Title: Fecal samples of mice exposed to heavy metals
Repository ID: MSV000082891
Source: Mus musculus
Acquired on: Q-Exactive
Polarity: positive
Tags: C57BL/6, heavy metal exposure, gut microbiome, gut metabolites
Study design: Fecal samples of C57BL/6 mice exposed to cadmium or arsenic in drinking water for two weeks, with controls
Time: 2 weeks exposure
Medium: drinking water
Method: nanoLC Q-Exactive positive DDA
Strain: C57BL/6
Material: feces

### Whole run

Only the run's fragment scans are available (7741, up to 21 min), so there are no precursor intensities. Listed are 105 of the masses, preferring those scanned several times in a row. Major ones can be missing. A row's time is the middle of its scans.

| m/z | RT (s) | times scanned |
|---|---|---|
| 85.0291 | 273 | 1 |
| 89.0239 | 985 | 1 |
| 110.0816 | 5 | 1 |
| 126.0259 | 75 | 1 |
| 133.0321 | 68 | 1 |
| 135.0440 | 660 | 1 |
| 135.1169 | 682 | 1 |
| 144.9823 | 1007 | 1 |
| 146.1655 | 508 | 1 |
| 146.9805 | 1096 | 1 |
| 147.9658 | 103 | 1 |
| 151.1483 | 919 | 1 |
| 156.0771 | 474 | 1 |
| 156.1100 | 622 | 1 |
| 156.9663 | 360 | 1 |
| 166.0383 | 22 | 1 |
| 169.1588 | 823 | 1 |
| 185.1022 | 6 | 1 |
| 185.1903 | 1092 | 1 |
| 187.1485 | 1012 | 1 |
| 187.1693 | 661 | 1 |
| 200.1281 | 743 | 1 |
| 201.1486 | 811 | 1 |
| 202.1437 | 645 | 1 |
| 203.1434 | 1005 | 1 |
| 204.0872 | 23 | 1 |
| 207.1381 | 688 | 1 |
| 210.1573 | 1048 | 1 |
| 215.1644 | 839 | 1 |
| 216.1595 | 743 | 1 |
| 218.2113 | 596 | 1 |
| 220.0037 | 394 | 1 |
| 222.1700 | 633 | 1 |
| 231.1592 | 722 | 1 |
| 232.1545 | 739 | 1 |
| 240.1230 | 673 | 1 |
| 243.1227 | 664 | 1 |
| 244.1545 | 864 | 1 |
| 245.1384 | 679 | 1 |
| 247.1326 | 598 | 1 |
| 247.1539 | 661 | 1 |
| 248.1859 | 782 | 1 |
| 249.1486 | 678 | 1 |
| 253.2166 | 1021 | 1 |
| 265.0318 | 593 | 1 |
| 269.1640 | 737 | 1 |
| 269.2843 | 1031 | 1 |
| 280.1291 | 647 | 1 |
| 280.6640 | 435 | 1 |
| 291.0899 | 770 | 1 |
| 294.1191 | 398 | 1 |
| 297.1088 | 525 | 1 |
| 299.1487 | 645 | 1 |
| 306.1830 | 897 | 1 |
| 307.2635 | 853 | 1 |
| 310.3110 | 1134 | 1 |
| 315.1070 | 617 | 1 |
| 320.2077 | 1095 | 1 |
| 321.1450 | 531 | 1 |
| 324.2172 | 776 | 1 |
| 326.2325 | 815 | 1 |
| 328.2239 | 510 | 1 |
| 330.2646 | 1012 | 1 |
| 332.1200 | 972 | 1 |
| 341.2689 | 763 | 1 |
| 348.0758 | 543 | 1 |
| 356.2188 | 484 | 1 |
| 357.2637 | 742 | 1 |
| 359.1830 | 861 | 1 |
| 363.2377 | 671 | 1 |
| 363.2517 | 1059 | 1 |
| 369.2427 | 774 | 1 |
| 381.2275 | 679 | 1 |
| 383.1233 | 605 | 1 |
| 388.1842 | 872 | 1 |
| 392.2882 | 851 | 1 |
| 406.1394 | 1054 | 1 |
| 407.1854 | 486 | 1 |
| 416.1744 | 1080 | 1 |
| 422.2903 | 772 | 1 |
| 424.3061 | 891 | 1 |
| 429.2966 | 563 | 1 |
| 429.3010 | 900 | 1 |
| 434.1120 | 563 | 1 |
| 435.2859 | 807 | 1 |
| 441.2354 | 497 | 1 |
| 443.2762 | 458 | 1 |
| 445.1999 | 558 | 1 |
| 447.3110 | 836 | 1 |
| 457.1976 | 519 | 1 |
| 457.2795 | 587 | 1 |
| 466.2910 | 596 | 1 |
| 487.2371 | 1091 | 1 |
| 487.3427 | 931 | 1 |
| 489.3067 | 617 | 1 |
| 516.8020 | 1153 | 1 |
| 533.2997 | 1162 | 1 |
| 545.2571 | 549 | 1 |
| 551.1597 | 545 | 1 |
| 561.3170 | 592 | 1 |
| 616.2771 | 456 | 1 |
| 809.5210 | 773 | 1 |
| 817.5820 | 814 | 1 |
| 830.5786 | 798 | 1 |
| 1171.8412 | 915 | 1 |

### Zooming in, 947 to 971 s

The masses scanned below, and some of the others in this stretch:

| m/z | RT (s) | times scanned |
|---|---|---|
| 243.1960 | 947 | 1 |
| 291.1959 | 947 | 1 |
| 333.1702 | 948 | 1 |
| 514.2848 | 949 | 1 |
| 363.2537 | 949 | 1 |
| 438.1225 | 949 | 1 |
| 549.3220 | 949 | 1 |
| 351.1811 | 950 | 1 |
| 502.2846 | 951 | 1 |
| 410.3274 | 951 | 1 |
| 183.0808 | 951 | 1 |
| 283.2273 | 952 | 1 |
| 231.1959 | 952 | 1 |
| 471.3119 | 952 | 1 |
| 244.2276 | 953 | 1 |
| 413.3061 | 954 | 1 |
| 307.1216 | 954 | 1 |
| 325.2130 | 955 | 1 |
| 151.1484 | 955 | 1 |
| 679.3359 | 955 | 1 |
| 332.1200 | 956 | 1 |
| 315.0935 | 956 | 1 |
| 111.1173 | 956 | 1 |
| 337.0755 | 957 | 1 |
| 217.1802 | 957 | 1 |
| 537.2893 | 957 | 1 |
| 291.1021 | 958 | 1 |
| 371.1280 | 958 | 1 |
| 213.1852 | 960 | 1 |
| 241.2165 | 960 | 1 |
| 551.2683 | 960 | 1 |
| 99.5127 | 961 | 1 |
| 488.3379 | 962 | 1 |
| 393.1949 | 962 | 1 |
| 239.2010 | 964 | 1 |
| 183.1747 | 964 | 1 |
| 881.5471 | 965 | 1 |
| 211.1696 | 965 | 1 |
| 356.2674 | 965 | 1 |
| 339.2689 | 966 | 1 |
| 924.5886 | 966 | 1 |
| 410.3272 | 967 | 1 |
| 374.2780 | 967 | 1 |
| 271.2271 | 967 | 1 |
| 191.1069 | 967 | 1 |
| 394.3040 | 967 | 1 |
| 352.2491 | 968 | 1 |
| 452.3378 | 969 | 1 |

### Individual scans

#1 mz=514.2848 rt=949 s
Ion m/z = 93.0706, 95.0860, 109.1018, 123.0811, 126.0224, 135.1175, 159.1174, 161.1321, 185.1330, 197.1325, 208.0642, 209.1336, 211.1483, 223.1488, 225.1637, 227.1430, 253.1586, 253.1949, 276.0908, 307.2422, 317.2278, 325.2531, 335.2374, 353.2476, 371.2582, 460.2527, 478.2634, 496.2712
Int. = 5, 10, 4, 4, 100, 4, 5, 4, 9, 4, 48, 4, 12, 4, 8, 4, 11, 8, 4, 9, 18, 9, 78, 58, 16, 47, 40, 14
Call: Tentatively 7-oxo-taurodeoxycholate, CC(CCC(=O)NCCS(=O)(=O)O)C1CCC2C3C(=O)CC4CC(O)CCC4(C)C3CC(O)C12C (C26H43NO7S, [M+H]+).
Ranked candidates for C26H43NO7S [M+H]+:
- 7-oxo-taurodeoxycholate, CC(CCC(=O)NCCS(=O)(=O)O)C1CCC2C3C(=O)CC4CC(O)CCC4(C)C3CC(O)C12C: 52%
- not listed: 48%

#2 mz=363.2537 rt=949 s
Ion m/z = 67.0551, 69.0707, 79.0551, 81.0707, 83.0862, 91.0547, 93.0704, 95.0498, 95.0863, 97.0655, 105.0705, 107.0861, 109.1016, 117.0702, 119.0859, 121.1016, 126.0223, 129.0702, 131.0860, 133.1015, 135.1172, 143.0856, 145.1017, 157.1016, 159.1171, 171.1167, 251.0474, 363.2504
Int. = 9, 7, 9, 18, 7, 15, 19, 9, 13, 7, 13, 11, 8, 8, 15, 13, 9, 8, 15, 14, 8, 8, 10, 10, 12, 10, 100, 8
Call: Likely formula C22H34O4 ([M+H]+, ion C22H35O4+).

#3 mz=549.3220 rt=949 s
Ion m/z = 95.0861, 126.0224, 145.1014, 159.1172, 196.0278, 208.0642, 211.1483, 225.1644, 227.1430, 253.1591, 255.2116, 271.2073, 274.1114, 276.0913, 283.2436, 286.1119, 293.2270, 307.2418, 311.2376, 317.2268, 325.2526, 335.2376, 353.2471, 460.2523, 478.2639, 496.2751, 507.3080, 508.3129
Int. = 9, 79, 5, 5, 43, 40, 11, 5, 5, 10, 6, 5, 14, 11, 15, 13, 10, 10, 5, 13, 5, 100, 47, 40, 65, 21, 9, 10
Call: Ion formula probably C26H49N2O8S+. This ion alone may not settle the call.

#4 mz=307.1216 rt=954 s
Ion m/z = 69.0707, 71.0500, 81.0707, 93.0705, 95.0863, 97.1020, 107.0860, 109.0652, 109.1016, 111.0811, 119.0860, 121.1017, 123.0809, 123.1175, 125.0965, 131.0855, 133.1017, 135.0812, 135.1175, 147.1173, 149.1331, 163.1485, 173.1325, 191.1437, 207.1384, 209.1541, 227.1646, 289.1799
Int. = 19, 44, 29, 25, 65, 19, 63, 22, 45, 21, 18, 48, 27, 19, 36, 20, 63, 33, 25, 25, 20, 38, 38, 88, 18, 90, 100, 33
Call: Candidate ion formulas, none certain: C13H23O6S+, score 0.20. Precursor loses SO3 to 227.1646. Fragments with one fitting formula: 133.1017 C10H13+, 121.1017 C9H13+, 109.1016 C8H13+, 107.0860 C8H11+, 95.0863 C7H11+.

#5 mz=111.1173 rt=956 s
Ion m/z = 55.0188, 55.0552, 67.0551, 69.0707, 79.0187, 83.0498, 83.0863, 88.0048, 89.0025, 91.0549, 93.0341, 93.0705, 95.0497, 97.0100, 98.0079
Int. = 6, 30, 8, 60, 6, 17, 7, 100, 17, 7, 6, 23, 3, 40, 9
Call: Ion formula C8H15+; adduct and structure open.

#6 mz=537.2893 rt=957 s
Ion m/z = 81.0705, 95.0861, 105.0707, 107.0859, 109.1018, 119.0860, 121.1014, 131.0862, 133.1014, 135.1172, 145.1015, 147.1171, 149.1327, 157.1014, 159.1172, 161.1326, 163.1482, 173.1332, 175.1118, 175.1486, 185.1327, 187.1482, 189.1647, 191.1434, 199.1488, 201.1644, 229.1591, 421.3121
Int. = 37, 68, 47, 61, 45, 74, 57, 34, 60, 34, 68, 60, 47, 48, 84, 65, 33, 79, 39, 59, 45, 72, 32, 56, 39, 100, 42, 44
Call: Candidate ion formulas, none certain: C25H45O12+, score 0.21. Fragments with one fitting formula: 173.1332 C13H17+, 159.1172 C12H15+, 145.1015 C11H13+, 119.0860 C9H11+, 95.0861 C7H11+.

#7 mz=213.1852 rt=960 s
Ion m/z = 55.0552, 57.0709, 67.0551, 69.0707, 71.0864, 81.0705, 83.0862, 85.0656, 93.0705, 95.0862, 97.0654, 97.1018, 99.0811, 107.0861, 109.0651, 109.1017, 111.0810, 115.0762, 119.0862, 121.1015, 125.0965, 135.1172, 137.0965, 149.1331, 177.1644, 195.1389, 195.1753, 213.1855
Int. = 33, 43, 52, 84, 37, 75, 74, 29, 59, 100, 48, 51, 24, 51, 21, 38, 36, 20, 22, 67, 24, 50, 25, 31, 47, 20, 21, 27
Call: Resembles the [M+H-H2O]+ spectrum of 16-hydroxypalmitic acid (O=C(O)CCCCCCCCCCCCCCCO, m/z 255.2319); the precursor differs by -C3H6. That gives C13H25O2+. Treat the relationship as a lead only.

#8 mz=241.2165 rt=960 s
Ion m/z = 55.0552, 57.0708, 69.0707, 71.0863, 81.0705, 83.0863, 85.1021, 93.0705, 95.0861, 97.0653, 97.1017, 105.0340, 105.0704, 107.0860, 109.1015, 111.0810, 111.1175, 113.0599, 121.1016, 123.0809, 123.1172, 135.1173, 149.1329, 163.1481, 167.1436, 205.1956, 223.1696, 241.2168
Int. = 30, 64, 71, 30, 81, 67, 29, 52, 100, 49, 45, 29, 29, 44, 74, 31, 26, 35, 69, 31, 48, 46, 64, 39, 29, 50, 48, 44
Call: Level 3: related to FA 18:1, with -C3H6 (-42.0470 Da). That gives C15H28O2 ([M+H]+). Reads as C3H6 fewer (shorter chain). The scaffold is a hypothesis.

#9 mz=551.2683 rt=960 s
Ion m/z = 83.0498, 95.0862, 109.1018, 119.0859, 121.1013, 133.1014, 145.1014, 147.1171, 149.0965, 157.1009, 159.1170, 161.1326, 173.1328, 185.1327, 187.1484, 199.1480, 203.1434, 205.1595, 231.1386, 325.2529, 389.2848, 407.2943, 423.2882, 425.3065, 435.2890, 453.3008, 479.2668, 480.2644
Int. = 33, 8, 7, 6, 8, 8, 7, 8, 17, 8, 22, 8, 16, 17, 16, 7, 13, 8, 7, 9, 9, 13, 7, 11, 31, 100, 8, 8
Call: Candidate ion formulas, none certain: C29H45O6P2+, score 0.15. Fragments with one fitting formula: 173.1328 C13H17+, 159.1170 C12H15+, 121.1013 C9H13+, 95.0862 C7H11+, 83.0498 C5H7O+.

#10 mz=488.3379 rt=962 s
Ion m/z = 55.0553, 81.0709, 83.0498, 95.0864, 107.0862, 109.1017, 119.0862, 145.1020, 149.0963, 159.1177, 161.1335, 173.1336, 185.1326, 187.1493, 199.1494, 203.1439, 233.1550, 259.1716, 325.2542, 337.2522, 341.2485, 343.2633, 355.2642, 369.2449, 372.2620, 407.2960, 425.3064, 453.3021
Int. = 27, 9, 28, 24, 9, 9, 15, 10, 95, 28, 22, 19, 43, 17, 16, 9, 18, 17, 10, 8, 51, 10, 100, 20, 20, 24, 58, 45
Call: Ion formula C29H46NO5+; adduct and structure open.

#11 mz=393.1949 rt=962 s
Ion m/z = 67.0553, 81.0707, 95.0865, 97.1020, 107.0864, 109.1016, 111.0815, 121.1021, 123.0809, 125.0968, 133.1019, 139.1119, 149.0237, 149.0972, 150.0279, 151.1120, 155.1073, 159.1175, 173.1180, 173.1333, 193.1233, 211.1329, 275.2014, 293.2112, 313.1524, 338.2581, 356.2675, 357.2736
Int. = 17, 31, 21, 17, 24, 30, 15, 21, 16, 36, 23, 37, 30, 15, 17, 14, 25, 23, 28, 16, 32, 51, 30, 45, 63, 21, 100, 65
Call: Fragments with one fitting formula: 159.1175 C12H15+, 125.0968 C8H13O+, 109.1016 C8H13+, 107.0864 C8H11+, 81.0707 C6H9+.

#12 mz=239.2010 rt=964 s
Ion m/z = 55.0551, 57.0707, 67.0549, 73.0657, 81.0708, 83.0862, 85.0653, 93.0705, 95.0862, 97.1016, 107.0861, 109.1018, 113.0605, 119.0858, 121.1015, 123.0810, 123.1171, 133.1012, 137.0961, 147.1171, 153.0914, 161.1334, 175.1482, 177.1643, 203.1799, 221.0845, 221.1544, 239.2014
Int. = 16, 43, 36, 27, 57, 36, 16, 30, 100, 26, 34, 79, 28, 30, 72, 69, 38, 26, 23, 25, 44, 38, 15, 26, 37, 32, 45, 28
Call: Ion formula C15H27O2+; adduct and structure open.

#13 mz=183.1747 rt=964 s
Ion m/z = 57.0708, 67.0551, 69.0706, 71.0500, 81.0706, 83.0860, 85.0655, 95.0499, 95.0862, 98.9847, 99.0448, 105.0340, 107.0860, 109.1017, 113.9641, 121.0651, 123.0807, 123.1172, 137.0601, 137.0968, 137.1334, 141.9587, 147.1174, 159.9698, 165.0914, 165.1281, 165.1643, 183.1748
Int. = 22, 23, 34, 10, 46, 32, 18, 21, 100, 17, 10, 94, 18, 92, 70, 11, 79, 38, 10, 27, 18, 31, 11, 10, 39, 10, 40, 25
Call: Ion formula C12H23O+; adduct and structure open.

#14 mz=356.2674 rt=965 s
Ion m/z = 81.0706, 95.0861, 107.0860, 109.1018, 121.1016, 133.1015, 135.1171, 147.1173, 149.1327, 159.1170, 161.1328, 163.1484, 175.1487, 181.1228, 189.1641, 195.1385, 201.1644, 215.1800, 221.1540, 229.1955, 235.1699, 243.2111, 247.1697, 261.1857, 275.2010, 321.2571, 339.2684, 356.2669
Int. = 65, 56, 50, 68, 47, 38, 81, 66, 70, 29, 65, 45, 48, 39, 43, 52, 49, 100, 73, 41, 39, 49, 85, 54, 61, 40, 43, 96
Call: Fragments with one fitting formula: 161.1328 C12H17+, 149.1327 C11H17+, 147.1173 C11H15+, 135.1171 C10H15+, 109.1018 C8H13+.

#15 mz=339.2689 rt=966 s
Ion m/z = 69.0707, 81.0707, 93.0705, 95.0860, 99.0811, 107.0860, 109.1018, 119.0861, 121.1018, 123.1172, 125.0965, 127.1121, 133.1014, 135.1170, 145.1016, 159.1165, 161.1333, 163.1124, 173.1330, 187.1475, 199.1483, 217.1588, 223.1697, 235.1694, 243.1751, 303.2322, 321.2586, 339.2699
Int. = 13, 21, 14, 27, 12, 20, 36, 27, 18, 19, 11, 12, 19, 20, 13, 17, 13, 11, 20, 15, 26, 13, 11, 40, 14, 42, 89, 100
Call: Ion formula probably C24H35O+. This scan alone may not settle the call.

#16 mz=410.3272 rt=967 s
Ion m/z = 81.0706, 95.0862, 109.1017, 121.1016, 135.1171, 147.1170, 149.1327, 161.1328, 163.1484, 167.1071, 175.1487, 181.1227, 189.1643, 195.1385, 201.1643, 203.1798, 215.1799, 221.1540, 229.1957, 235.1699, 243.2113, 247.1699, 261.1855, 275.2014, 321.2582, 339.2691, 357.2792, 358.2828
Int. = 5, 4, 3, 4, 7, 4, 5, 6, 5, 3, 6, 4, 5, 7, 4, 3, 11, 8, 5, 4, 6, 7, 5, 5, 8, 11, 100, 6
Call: ChenoDeoxyCholic acid, CC(CCC(=O)O)C1CCC2C3C(O)CC4CC(O)CCC4(C)C3CCC12C or a close isomer (C24H40O4, [M+NH4]+).

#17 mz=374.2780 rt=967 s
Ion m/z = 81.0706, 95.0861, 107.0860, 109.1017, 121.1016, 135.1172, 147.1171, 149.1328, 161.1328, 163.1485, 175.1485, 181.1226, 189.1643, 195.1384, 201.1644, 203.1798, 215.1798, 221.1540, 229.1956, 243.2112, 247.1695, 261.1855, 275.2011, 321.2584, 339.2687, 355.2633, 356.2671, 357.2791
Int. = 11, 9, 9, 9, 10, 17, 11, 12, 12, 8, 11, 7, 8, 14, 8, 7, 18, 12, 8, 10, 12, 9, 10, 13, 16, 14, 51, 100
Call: Precursor loses H2O to 356.2671. Fragments with one fitting formula: 161.1328 C12H17+, 149.1328 C11H17+, 147.1171 C11H15+, 135.1172 C10H15+, 81.0706 C6H9+.

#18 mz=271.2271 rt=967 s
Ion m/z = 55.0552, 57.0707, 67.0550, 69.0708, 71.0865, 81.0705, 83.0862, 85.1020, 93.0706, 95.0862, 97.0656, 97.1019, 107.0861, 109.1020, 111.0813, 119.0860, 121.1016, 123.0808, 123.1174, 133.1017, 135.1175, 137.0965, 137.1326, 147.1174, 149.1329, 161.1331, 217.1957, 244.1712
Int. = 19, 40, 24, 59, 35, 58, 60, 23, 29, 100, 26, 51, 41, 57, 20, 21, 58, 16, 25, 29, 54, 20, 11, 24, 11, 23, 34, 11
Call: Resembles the [M+H-H2O]+ spectrum of 8-hydroxy-8-(3-octyloxiran-2-yl)octanoic acid (CCCCCCCCC1OC1C(O)CCCCCCC(=O)O, m/z 297.2424); the precursor differs by -C2H2. Ion formula C16H31O3+. The scaffold is a hypothesis.

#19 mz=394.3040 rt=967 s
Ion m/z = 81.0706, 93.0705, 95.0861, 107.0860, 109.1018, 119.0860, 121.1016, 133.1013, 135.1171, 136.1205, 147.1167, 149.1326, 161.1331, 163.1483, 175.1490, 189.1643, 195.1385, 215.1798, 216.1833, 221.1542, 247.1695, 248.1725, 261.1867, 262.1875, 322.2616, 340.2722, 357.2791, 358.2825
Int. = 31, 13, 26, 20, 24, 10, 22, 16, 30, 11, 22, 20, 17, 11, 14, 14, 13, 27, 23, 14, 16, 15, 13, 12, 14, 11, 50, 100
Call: Ion formula probably C24H41O4+. What was isolated is the M+1 isotope of that ion.

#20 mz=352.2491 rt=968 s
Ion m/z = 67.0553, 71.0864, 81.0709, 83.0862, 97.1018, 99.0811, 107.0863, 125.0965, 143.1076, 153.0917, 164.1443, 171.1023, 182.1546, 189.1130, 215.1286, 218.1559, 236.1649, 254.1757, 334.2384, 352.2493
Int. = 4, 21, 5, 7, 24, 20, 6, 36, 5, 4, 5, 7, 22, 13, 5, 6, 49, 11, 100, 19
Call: Ion formula C20H34NO4+; adduct and structure open.

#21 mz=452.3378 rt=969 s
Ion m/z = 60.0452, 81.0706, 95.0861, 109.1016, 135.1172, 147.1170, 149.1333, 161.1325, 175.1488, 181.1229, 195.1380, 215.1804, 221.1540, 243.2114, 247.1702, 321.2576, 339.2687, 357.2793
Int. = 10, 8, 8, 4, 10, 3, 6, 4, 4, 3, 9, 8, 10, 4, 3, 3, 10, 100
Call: Ion formula C26H46NO5+; adduct and structure open. Likely class: Steroids and steroid derivatives.

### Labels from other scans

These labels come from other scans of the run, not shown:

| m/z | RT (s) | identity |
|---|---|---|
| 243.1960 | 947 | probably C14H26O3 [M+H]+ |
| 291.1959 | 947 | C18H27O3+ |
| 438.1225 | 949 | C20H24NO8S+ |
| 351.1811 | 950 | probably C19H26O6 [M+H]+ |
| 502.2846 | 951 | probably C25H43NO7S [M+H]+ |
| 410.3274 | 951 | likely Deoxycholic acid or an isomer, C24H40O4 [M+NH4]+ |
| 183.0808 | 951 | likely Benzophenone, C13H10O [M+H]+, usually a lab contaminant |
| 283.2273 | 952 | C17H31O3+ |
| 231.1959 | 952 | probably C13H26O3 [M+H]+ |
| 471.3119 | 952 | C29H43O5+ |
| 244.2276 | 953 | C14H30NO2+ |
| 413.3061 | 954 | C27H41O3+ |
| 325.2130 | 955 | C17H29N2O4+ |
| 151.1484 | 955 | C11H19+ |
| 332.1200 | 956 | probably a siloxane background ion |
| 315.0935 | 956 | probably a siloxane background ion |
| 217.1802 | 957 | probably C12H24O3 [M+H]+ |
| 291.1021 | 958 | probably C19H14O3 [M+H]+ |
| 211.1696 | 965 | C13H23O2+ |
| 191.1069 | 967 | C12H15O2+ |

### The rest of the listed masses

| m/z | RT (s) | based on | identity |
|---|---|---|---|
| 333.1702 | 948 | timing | probably [M+H-H2O]+ of the molecule that gives 351.1811 (C19H26O6) |
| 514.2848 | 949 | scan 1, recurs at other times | tentatively 7-oxo-taurodeoxycholate, C26H43NO7S [M+H]+ (perhaps background, or a peak's tail) |
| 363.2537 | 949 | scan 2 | probably C22H34O4 [M+H]+ |
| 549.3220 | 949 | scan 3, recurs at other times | tentatively C26H49N2O8S+ (perhaps background, or a peak's tail) |
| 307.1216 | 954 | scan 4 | unassigned |
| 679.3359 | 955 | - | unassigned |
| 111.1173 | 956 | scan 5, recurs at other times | probably C8H15+ (perhaps background, or a peak's tail) |
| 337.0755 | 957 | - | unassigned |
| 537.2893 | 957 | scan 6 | unassigned |
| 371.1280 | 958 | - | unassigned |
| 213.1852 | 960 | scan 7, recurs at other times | C13H25O2+ (perhaps background, or a peak's tail) |
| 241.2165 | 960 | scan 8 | probably C15H28O2 [M+H]+ |
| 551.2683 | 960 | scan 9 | unassigned |
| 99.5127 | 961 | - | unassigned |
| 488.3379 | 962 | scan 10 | C29H46NO5+ |
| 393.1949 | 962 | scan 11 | unassigned |
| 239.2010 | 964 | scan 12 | C15H27O2+ |
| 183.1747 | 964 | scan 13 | C12H23O+ |
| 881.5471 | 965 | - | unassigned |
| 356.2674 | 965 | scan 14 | unassigned |
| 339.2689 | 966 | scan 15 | tentatively C24H35O+ |
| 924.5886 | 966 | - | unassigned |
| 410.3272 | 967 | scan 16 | ChenoDeoxyCholic acid or an isomer, C24H40O4 [M+NH4]+ |
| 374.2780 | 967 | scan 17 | unassigned |
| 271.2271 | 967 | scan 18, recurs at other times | C16H31O3+ (perhaps background, or a peak's tail) |
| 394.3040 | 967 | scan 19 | perhaps an isotope peak of C24H41O4+ |
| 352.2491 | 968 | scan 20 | C20H34NO4+ |
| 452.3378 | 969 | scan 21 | C26H46NO5+ |

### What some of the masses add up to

- At 950 s, 2 masses probably come from one molecule, C19H26O6: 351.1811 [M+H]+ and 333.1702 [M+H-H2O]+.